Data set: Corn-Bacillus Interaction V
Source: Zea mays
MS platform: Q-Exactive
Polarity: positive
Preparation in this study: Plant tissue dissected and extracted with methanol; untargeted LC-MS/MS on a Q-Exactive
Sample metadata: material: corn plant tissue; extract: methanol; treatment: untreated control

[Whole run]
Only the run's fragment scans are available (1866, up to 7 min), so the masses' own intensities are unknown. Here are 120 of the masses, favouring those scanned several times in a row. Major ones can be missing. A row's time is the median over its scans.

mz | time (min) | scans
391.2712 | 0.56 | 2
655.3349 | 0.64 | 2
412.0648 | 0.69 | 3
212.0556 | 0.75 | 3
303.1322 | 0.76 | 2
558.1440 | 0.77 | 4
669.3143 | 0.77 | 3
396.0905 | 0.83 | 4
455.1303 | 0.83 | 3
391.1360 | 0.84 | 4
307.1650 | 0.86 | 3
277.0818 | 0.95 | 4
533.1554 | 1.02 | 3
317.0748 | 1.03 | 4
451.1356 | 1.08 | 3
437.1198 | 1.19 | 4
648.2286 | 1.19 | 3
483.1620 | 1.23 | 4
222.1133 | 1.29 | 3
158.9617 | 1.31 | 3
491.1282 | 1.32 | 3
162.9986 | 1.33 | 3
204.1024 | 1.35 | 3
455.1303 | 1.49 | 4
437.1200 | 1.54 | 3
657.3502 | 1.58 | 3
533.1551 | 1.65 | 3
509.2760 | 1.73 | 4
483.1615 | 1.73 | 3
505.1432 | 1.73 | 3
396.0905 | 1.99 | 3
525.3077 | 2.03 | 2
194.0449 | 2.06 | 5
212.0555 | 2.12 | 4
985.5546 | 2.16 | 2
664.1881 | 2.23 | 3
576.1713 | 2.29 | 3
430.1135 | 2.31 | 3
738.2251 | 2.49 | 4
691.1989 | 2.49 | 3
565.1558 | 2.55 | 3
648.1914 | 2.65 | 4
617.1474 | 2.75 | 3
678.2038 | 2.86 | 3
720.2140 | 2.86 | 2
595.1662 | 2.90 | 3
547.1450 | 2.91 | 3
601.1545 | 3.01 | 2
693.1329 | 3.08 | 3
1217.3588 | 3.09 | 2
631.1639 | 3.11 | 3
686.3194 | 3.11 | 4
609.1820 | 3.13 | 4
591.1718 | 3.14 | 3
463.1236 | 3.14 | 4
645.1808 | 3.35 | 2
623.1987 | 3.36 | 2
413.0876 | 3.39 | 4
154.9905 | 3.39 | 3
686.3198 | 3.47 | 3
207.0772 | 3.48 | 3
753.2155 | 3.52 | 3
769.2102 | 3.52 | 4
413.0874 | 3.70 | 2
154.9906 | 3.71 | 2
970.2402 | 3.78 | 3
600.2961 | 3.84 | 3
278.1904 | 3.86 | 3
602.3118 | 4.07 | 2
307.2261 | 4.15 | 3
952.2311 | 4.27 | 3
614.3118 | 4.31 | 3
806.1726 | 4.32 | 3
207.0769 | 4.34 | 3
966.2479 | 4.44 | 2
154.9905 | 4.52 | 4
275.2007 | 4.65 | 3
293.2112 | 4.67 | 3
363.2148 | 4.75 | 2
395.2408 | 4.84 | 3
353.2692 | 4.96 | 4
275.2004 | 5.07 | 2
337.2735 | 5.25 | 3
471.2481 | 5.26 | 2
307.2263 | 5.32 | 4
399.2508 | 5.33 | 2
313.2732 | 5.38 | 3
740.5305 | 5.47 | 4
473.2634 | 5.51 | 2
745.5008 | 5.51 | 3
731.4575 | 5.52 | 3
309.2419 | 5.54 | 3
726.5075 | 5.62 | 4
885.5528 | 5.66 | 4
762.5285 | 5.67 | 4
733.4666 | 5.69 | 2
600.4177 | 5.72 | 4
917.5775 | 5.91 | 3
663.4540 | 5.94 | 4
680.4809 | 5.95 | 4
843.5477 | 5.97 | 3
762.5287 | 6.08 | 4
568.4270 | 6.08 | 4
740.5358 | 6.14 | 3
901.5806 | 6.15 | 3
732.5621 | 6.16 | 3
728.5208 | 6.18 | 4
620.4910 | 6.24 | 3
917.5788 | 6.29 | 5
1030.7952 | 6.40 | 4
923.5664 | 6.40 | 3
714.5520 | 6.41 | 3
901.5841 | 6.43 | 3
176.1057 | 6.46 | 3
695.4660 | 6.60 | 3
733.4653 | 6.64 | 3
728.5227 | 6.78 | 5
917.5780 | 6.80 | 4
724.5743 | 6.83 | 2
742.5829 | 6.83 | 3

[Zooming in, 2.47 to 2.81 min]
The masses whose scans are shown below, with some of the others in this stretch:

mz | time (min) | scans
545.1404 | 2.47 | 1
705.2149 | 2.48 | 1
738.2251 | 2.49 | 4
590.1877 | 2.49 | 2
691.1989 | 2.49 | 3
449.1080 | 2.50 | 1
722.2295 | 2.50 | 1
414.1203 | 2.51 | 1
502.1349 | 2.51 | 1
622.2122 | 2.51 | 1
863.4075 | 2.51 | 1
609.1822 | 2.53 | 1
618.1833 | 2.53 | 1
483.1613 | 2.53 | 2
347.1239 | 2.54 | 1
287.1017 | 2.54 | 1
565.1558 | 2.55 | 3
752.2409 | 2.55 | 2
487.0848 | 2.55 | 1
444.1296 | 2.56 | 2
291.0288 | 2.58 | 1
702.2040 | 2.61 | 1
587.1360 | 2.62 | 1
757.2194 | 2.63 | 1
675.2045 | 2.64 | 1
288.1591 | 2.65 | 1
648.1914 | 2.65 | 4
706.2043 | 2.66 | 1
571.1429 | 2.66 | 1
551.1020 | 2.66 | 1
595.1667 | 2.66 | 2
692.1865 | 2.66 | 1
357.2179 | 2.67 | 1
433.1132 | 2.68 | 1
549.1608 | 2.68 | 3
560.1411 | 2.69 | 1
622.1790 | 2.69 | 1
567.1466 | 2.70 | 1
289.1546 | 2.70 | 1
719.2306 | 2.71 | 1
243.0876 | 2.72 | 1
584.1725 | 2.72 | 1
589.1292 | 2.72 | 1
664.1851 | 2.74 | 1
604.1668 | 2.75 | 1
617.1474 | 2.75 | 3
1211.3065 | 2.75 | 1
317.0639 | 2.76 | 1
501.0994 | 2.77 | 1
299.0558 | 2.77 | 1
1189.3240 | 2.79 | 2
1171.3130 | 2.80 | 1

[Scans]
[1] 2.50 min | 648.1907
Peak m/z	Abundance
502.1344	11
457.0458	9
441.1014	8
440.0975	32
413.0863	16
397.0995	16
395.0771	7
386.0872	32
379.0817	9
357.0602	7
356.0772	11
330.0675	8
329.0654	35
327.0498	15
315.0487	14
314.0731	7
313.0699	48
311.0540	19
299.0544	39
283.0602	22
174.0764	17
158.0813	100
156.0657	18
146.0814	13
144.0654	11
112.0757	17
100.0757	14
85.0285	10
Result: Best ion formula, uncertain: C30H34NO15+. A better scan would help confirm this.
Peak formulas, by exact mass: 85.0285 = C4H5O2+; 100.0757 = C5H10NO+; 112.0757 = C6H10NO+; 144.0654 = C6H10NO3+; 146.0814 = C6H12NO3+; 156.0657 = C7H10NO3+; 158.0813 = C7H12NO3+; 174.0764 = C7H12NO4+; 283.0602 = C16H11O5+; 299.0544 = C16H11O6+; 311.0540 = C17H11O6+; 313.0699 = C17H13O6+; 315.0487 = C16H11O7+; 327.0498 = C17H11O7+; 329.0654 = C17H13O7+; 356.0772 = C18H14NO7+; 357.0602 = C18H13O8+; 379.0817 = C21H15O7+; 386.0872 = C19H16NO8+; 395.0771 = C21H15O8+; 397.0995 = C14H21O13+; 413.0863 = C21H17O9+; 440.0975 = C22H18NO9+; 502.1344 = C24H24NO11+

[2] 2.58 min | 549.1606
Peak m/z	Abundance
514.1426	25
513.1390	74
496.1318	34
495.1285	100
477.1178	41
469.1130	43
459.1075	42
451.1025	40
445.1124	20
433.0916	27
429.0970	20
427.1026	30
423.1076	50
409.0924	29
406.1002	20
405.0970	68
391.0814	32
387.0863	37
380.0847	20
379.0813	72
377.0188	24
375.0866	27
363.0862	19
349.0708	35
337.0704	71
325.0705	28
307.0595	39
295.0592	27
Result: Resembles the [M+H]+ spectrum of Isoviolanthin (CC1OC(c2c(O)c(C3OC(CO)C(O)C(O)C3O)c3oc(-c4ccc(O)cc4)cc(=O)c3c2O)C(O)C(O)C1O, m/z 579.1708); the precursor differs by -CH2O. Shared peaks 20, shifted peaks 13. So [M+H]+ of C26H28O13. The formula is firmer than the structure.
Peak formulas, by exact mass: 295.0592 = C17H11O5+; 307.0595 = C18H11O5+; 325.0705 = C18H13O6+; 337.0704 = C19H13O6+; 387.0863 = C23H15O6+; 405.0970 = C23H17O7+; 423.1076 = C23H19O8+; 427.1026 = C22H19O9+; 429.0970 = C25H17O7+; 433.0916 = C24H17O8+; 445.1124 = C22H21O10+; 451.1025 = C24H19O9+; 459.1075 = C26H19O8+; 469.1130 = C24H21O10+; 477.1178 = C26H21O9+; 495.1285 = C26H23O10+; 513.1390 = C26H25O11+

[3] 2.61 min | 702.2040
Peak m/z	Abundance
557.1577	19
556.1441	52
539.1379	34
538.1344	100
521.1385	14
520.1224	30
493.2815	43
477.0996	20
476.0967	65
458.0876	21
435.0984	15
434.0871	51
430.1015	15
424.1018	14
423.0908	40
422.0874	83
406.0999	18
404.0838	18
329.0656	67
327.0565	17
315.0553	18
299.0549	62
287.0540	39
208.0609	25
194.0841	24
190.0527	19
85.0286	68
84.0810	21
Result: Best ion formula, uncertain: C33H36NO16+.
Peak formulas, by exact mass: 85.0286 = C4H5O2+; 208.0609 = C10H10NO4+; 287.0540 = C15H11O6+; 299.0549 = C16H11O6+; 315.0553 = C9H15O12+; 327.0565 = C10H15O12+; 329.0656 = C17H13O7+; 404.0838 = C15H18NO12+; 406.0999 = C15H20NO12+; 422.0874 = C22H16NO8+; 424.1018 = C22H18NO8+; 434.0871 = C23H16NO8+; 435.0984 = C13H23O16+; 476.0967 = C25H18NO9+; 520.1224 = C27H22NO10+; 521.1385 = C20H27NO15+•; 538.1344 = C27H24NO11+; 556.1441 = C27H26NO12+

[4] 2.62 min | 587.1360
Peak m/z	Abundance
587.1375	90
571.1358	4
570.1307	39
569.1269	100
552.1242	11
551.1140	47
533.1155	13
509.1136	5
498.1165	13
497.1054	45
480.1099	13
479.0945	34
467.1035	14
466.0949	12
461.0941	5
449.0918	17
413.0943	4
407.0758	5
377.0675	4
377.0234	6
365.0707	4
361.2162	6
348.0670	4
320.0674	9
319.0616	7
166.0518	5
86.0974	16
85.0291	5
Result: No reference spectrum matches. Candidate ion formulas, none certain: C23H27N2O16+ 0.69. If C23H27N2O16+: assigned product ions: 569.1269 C23H25N2O15+, 551.1140 C23H23N2O14+, 533.1155 C21H25O16+, 509.1136 C19H25O16+, 497.1054 C20H21N2O13+, 479.0945 C20H19N2O12+, 467.1035 C17H23O15+, 461.0941 C18H21O14+, 449.0918 C17H21O14+, 413.0943 C14H21O14+, 407.0758 C22H15O8+, 365.0707 C13H17O12+, 86.0974 C5H12N+, 85.0291 C4H5O2+. Losses from the precursor: H2O to 569.1269, 2 H2O to 551.1140.

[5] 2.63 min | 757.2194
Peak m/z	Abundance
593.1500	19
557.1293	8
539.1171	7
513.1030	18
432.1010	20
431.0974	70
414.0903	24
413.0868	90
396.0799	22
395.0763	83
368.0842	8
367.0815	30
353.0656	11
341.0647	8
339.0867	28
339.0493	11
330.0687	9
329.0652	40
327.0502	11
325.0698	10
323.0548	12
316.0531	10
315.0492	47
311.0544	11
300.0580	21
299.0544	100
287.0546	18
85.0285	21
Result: Composition C33H41O20+; not identified further.
Peak formulas, by exact mass: 85.0285 = C4H5O2+; 287.0546 = C15H11O6+; 299.0544 = C16H11O6+; 311.0544 = C17H11O6+; 315.0492 = C16H11O7+; 323.0548 = C18H11O6+; 325.0698 = C18H13O6+; 327.0502 = C17H11O7+; 329.0652 = C17H13O7+; 339.0493 = C18H11O7+; 339.0867 = C19H15O6+; 341.0647 = C18H13O7+; 353.0656 = C19H13O7+; 367.0815 = C20H15O7+; 395.0763 = C21H15O8+; 413.0868 = C21H17O9+; 431.0974 = C21H19O10+; 593.1500 = C27H29O15+

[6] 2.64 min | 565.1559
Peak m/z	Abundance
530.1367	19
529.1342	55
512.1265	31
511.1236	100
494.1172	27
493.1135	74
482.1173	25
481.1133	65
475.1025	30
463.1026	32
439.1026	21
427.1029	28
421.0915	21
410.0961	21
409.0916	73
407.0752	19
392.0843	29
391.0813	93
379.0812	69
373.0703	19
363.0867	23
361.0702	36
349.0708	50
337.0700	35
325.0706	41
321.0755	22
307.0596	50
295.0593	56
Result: [M+H]+ of C26H28O14: Schaftoside, O=c1cc(-c2ccc(O)cc2)oc2c(C3OCC(O)C(O)C3O)c(O)c(C3OC(CO)C(O)C(O)C3O)c(O)c12, or an isomer much like it.
Peak formulas, by exact mass: 295.0593 = C17H11O5+; 307.0596 = C18H11O5+; 321.0755 = C19H13O5+; 325.0706 = C18H13O6+; 337.0700 = C19H13O6+; 421.0915 = C23H17O8+; 427.1029 = C22H19O9+; 439.1026 = C23H19O9+; 463.1026 = C25H19O9+; 475.1025 = C26H19O9+; 481.1133 = C25H21O10+; 493.1135 = C26H21O10+; 511.1236 = C26H23O11+; 529.1342 = C26H25O12+
Ranked candidates for C26H28O14 [M+H]+: Schaftoside, O=c1cc(-c2ccc(O)cc2)oc2c(C3OCC(O)C(O)C3O)c(O)c(C3OC(CO)C(O)C(O)C3O)c(O)c12, p=0.12; Isoschaftoside, O=c1cc(-c2ccc(O)cc2)oc2c(C3OC(CO)C(O)C(O)C3O)c(O)c(C3OCC(O)C(O)C3O)c(O)c12, p=0.08; O=c1c(C2OCC(O)C(O)C2O)c(-c2ccc(O)cc2)oc2cc(O)c(C3OC(CO)C(O)C(O)C3O)c(O)c12, p=0.04; none of these, p=0.76

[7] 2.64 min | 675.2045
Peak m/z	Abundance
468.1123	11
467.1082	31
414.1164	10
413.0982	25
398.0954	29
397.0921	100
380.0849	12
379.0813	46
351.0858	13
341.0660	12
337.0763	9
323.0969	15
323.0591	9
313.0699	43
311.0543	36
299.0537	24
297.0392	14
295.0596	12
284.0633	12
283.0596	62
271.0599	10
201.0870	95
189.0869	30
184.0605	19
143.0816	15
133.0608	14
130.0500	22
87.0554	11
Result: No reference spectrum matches. Candidate ion formulas, none certain: C31H35N2O15+ 0.16. Fragments with one fitting formula: 143.0816 C6H11N2O2+, 130.0500 C5H8NO3+, 87.0554 C3H7N2O+.

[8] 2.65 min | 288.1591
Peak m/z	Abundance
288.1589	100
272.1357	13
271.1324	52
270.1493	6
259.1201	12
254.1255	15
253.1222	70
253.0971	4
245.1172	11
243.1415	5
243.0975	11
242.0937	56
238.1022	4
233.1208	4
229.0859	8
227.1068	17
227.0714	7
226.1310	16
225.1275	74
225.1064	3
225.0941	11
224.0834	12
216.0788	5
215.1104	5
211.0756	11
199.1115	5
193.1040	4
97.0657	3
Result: Best ion formula, uncertain: C17H22NO3+.
Peak formulas, by exact mass: 97.0657 = C6H9O+; 199.1115 = C14H15O+; 211.0756 = C14H11O2+; 224.0834 = C15H12O2+•; 225.1275 = C16H17O+; 227.1068 = C15H15O2+; 229.0859 = C14H13O3+; 242.0937 = C15H14O3+•; 245.1172 = C15H17O3+; 253.1222 = C17H17O2+; 259.1201 = C15H17NO3+•; 270.1493 = C17H20NO2+; 271.1324 = C17H19O3+; 288.1589 = C17H22NO3+ (precursor)

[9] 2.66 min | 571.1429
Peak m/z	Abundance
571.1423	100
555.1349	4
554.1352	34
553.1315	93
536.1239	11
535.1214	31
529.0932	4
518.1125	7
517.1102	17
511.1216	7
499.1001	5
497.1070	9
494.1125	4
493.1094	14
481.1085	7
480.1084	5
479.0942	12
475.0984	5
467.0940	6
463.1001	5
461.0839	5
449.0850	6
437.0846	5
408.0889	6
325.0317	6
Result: Comes out with scan 2, and together they fit one molecule, C26H28O13, as [M+H]+ there and [M+Na]+ here. Tentatively Chrysin 6-C-glucoside 8-C-arabinoside, O=c1cc(-c2ccccc2)oc2c(C3OCC(O)C(O)C3O)c(O)c(C3OC(CO)C(O)C(O)C3O)c(O)c12 or a related isomer (C26H28O13, [M+Na]+).
Peak formulas, by exact mass: 325.0317 = C15H10NaO7+; 437.0846 = C21H18NaO9+; 463.1001 = C23H20NaO9+; 467.0940 = C22H20NaO10+; 479.0942 = C23H20NaO10+; 481.1085 = C23H22NaO10+; 493.1094 = C24H22NaO10+; 511.1216 = C24H24NaO11+; 529.0932 = C23H22NaO13+; 553.1315 = C26H26NaO12+; 571.1423 = C26H28NaO13+ (precursor)

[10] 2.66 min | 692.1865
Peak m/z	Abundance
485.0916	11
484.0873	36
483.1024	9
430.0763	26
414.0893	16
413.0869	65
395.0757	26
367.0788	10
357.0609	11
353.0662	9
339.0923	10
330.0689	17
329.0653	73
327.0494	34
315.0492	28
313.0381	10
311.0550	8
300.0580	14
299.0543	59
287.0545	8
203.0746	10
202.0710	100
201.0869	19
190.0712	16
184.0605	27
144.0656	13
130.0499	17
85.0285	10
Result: Best ion formula, uncertain: C31H34NO17+.
Peak formulas, by exact mass: 85.0285 = C4H5O2+; 130.0499 = C5H8NO3+; 144.0656 = C6H10NO3+; 184.0605 = C8H10NO4+; 190.0712 = C7H12NO5+; 202.0710 = C8H12NO5+; 287.0545 = C15H11O6+; 299.0543 = C16H11O6+; 311.0550 = C17H11O6+; 315.0492 = C16H11O7+; 327.0494 = C17H11O7+; 329.0653 = C17H13O7+; 339.0923 = C12H19O11+; 353.0662 = C19H13O7+; 357.0609 = C18H13O8+; 395.0757 = C21H15O8+; 413.0869 = C21H17O9+; 430.0763 = C20H16NO10+; 484.0873 = C23H18NO11+

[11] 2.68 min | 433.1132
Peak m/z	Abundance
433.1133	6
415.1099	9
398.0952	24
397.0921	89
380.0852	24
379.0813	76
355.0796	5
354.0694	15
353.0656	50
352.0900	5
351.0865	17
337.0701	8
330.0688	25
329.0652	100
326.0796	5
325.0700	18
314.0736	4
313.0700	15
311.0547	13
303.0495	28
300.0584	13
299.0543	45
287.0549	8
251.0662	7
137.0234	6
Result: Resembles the [M+H-H2O]+ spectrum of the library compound (O=C1c2c(O)cc(O)cc2OC(c2ccc(O)c(OC3OC(CO)C(O)C(O)C3O)c2)C1O, m/z 449.1078); the precursor differs by -O. 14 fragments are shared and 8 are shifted. That gives C21H21O10+. The scaffold is a hypothesis.
Peak formulas, by exact mass: 137.0234 = C7H5O3+; 287.0549 = C15H11O6+; 299.0543 = C16H11O6+; 311.0547 = C17H11O6+; 313.0700 = C17H13O6+; 325.0700 = C18H13O6+; 329.0652 = C17H13O7+; 337.0701 = C19H13O6+; 351.0865 = C20H15O6+; 353.0656 = C19H13O7+; 379.0813 = C21H15O7+; 397.0921 = C21H17O8+; 433.1133 = C21H21O10+ (precursor)

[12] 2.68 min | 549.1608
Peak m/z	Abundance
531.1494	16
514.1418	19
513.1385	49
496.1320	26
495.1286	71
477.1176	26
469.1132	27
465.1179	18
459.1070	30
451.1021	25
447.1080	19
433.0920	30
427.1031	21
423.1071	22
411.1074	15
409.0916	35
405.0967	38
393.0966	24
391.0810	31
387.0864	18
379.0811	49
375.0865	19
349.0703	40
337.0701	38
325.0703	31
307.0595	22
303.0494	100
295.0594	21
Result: Appears at about the same time as scan 9, and together they fit one molecule, C26H28O13, as [M+Na]+ there and [M+H]+ here. The ion is then C26H29O13+.
Peak formulas, by exact mass: 295.0594 = C17H11O5+; 303.0494 = C15H11O7+; 307.0595 = C18H11O5+; 325.0703 = C18H13O6+; 337.0701 = C19H13O6+; 387.0864 = C23H15O6+; 405.0967 = C23H17O7+; 411.1074 = C22H19O8+; 423.1071 = C23H19O8+; 427.1031 = C22H19O9+; 433.0920 = C24H17O8+; 447.1080 = C25H19O8+; 451.1021 = C24H19O9+; 459.1070 = C26H19O8+; 465.1179 = C25H21O9+; 469.1132 = C24H21O10+; 477.1176 = C26H21O9+; 495.1286 = C26H23O10+; 513.1385 = C26H25O11+; 531.1494 = C26H27O12+
Ranked candidates for C26H28O13 [M+H]+: CC1OC(c2c(O)c(C3OCC(O)C(O)C3O)c3oc(-c4ccc(O)cc4)cc(=O)c3c2O)C(O)C(O)C1O (in silico), p=0.08; CC1OC(c2c(O)c(C3OCC(O)C(O)C3O)c(O)c3c(=O)cc(-c4ccc(O)cc4)oc23)C(O)C(O)C1O (in silico), p=0.04; none of these, p=0.88

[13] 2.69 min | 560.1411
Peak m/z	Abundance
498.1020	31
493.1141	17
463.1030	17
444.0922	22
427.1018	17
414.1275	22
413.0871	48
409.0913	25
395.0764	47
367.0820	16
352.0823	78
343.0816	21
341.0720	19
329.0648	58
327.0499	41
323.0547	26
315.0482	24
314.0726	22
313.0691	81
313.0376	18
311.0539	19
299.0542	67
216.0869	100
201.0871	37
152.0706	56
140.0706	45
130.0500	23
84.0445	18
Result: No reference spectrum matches. Candidate ion formulas, none certain: C18H32N3O13P2+ 0.37; C18H30N3O15S+ 0.13. Fragments with one fitting formula: 152.0706 C8H10NO2+, 130.0500 C5H8NO3+, 84.0445 C4H6NO+.

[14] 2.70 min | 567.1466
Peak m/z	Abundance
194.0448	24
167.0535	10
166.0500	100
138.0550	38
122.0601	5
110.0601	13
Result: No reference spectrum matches. Formula: undetermined. Fragments with one fitting formula: 138.0550 C7H8NO2+, 122.0601 C7H8NO+, 110.0601 C6H8NO+.

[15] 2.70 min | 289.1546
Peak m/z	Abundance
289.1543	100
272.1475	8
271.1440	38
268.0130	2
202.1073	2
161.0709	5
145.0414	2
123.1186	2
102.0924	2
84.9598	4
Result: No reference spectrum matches. Candidate ion formulas, none certain: C16H21N2O3+ 0.81. If right, neutral C16H20N2O3, [M+H]+. If C16H21N2O3+: assigned product ions: 271.1440 C16H19N2O2+, 161.0709 C9H9N2O+, 102.0924 C5H12NO+. Losses from the precursor: H2O to 271.1440.

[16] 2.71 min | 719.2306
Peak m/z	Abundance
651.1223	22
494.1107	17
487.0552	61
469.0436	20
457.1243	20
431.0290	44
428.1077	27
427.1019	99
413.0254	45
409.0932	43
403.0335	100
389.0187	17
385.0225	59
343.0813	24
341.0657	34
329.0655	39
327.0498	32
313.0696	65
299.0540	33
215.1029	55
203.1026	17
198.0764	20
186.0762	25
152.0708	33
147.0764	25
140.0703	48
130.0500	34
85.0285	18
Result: Composition C33H39N2O16+; not identified further. This ion alone may not settle the call.
Peak formulas, by exact mass: 85.0285 = C4H5O2+; 130.0500 = C5H8NO3+; 140.0703 = C7H10NO2+; 147.0764 = C5H11N2O3+; 152.0708 = C8H10NO2+; 186.0762 = C8H12NO4+; 198.0764 = C9H12NO4+; 203.1026 = C8H15N2O4+; 215.1029 = C9H15N2O4+; 299.0540 = C16H11O6+; 313.0696 = C17H13O6+; 327.0498 = C17H11O7+; 329.0655 = C17H13O7+; 341.0657 = C18H13O7+; 343.0813 = C18H15O7+; 427.1019 = C22H19O9+; 457.1243 = C22H21N2O9+; 494.1107 = C25H20NO10+

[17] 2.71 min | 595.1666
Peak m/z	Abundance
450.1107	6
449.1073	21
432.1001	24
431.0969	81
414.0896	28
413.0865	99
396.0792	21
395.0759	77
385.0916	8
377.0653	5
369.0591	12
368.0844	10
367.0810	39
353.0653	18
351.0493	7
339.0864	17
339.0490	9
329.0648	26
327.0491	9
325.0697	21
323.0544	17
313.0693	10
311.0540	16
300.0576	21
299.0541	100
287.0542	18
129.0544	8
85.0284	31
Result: Composition C27H31O15+; not identified further.
Peak formulas, by exact mass: 85.0284 = C4H5O2+; 129.0544 = C6H9O3+; 287.0542 = C15H11O6+; 299.0541 = C16H11O6+; 311.0540 = C17H11O6+; 313.0693 = C17H13O6+; 323.0544 = C18H11O6+; 325.0697 = C18H13O6+; 327.0491 = C17H11O7+; 329.0648 = C17H13O7+; 339.0490 = C18H11O7+; 339.0864 = C19H15O6+; 353.0653 = C19H13O7+; 367.0810 = C20H15O7+; 369.0591 = C19H13O8+; 385.0916 = C20H17O8+; 413.0865 = C21H17O9+; 431.0969 = C21H19O10+; 449.1073 = C21H21O11+

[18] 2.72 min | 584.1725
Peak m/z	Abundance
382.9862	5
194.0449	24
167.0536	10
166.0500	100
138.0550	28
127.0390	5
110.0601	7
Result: Best ion formula, uncertain: C24H30N3O14+.
Peak formulas, by exact mass: 110.0601 = C6H8NO+; 127.0390 = C6H7O3+; 138.0550 = C7H8NO2+; 166.0500 = C8H8NO3+; 194.0449 = C9H8NO4+

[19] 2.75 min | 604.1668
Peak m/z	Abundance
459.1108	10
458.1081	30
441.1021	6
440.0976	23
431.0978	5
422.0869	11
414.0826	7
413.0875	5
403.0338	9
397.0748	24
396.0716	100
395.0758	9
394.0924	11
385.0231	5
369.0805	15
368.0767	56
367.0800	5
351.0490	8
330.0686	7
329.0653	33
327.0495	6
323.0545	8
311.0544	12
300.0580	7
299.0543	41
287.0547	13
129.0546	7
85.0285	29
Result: Likely formula C28H29NO14 ([M+H]+, ion C28H30NO14+).
Peak formulas, by exact mass: 85.0285 = C4H5O2+; 129.0546 = C6H9O3+; 287.0547 = C15H11O6+; 299.0543 = C16H11O6+; 311.0544 = C17H11O6+; 323.0545 = C18H11O6+; 327.0495 = C17H11O7+; 329.0653 = C17H13O7+; 351.0490 = C19H11O7+; 367.0800 = C20H15O7+; 368.0767 = C19H14NO7+; 394.0924 = C21H16NO7+; 395.0758 = C21H15O8+; 396.0716 = C20H14NO8+; 413.0875 = C21H17O9+; 414.0826 = C20H16NO9+; 422.0869 = C22H16NO8+; 431.0978 = C21H19O10+; 440.0976 = C22H18NO9+; 458.1081 = C22H20NO10+

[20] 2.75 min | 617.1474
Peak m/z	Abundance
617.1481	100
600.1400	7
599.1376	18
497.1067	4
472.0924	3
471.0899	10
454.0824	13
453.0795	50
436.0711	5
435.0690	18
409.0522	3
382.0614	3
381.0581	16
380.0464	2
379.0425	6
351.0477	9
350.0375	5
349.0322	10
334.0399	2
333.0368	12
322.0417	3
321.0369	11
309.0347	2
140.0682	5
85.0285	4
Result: Composition C27H30NaO15+; not identified further.
Peak formulas, by exact mass: 85.0285 = C4H5O2+; 321.0369 = C16H10NaO6+; 333.0368 = C17H10NaO6+; 349.0322 = C17H10NaO7+; 351.0477 = C17H12NaO7+; 379.0425 = C18H12NaO8+; 381.0581 = C18H14NaO8+; 409.0522 = C19H14NaO9+; 435.0690 = C21H16NaO9+; 453.0795 = C21H18NaO10+; 471.0899 = C21H20NaO11+; 599.1376 = C27H28NaO14+; 617.1481 = C27H30NaO15+ (precursor)

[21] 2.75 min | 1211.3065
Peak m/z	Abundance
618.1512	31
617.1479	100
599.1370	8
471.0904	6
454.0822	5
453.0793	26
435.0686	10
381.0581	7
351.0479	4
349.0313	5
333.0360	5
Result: Composition C54H60NaO30+; not identified further. Some main peaks are unassigned, so the spectrum may be mixed.

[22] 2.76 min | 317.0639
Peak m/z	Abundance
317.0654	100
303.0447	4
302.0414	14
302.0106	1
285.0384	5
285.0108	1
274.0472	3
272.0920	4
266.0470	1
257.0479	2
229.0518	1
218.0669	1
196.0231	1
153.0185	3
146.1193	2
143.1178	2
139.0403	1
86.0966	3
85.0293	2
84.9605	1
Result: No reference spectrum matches. Formula: undetermined. Losses from the precursor: CH4O to 285.0384. Fragments with one fitting formula: 86.0966 C5H12N+.

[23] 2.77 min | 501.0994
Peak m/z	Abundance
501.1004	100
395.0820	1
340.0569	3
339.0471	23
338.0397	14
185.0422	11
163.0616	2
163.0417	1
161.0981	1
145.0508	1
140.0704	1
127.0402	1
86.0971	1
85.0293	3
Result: Tentatively Isorhamnetin-3-O-glucoside, COc1cc(-c2oc3cc(O)cc(O)c3c(=O)c2OC2OC(CO)C(O)C(O)C2O)ccc1O or a related isomer (C22H22O12, [M+Na]+).
Peak formulas, by exact mass: 85.0293 = C4H5O2+; 185.0422 = C6H10NaO5+; 338.0397 = C16H11NaO7+•; 339.0471 = C16H12NaO7+; 501.1004 = C22H22NaO12+ (precursor)

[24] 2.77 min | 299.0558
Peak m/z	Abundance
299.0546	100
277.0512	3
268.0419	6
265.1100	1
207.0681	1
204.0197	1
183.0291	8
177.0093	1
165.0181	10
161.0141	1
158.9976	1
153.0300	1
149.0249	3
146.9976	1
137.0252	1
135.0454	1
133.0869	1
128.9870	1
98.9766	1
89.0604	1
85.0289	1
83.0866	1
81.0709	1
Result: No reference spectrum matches. Formula: undetermined. Fragments with one fitting formula: 89.0604 C4H9O2+, 85.0289 C4H5O2+.

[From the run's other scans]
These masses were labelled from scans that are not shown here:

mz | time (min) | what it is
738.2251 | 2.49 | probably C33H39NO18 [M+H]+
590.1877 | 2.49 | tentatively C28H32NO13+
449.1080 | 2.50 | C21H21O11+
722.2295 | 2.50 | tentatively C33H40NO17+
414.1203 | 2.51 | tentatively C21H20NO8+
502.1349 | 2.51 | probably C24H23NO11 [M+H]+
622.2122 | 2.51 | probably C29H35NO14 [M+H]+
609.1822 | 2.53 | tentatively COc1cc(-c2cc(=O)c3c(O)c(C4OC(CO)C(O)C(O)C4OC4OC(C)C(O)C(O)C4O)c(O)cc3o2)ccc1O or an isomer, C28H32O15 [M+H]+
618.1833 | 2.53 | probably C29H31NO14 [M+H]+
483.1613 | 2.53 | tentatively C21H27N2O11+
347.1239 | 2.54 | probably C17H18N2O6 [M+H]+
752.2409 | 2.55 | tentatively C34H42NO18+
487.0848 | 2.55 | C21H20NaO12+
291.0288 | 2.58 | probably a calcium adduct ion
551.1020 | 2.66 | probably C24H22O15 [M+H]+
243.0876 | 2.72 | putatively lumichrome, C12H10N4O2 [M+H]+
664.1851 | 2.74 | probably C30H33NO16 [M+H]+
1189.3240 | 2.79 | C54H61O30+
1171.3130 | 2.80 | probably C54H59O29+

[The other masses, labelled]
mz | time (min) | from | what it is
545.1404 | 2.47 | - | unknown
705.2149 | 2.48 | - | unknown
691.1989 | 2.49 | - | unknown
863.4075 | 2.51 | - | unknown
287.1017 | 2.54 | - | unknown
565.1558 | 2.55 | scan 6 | Schaftoside or an isomer, C26H28O14 [M+H]+
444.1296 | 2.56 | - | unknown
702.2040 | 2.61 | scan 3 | tentatively C33H36NO16+
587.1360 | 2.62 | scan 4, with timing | probably [M+Na]+ of the molecule that gives 565.1558 (Schaftoside or an isomer)
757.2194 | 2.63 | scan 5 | C33H41O20+
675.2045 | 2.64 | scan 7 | unknown
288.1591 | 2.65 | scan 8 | tentatively C17H22NO3+
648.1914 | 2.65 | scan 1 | tentatively C30H34NO15+
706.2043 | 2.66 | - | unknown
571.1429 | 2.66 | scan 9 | tentatively Chrysin 6-C-glucoside 8-C-arabinoside or an isomer, C26H28O13 [M+Na]+
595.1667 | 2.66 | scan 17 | C27H31O15+
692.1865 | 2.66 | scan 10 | tentatively C31H34NO17+
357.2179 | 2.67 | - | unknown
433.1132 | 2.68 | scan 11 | C21H21O10+
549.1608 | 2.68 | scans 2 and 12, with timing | probably [M+H]+ of the molecule that gives 571.1429 (tentatively Chrysin 6-C-glucoside 8-C-arabinoside or an isomer)
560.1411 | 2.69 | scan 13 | unknown
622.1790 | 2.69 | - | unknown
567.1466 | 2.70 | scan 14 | unknown
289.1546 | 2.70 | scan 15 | unknown
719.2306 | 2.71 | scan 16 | probably C33H39N2O16+
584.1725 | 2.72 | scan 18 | tentatively C24H30N3O14+
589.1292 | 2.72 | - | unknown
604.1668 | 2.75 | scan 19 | probably C28H29NO14 [M+H]+
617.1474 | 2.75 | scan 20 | C27H30NaO15+
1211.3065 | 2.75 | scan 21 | probably C54H60NaO30+ (the spectrum may be mixed)
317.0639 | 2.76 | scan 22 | unknown
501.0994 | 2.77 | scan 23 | tentatively Isorhamnetin-3-O-glucoside or an isomer, C22H22O12 [M+Na]+
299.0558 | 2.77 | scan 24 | unknown

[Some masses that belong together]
- At 2.55 min, 2 masses probably come from one molecule, Schaftoside or an isomer (C26H28O14): 565.1558 [M+H]+ and 587.1360 [M+Na]+.
- At 2.66 min, 2 masses probably come from one molecule, tentatively Chrysin 6-C-glucoside 8-C-arabinoside or an isomer (C26H28O13): 571.1429 [M+Na]+ and 549.1608 [M+H]+.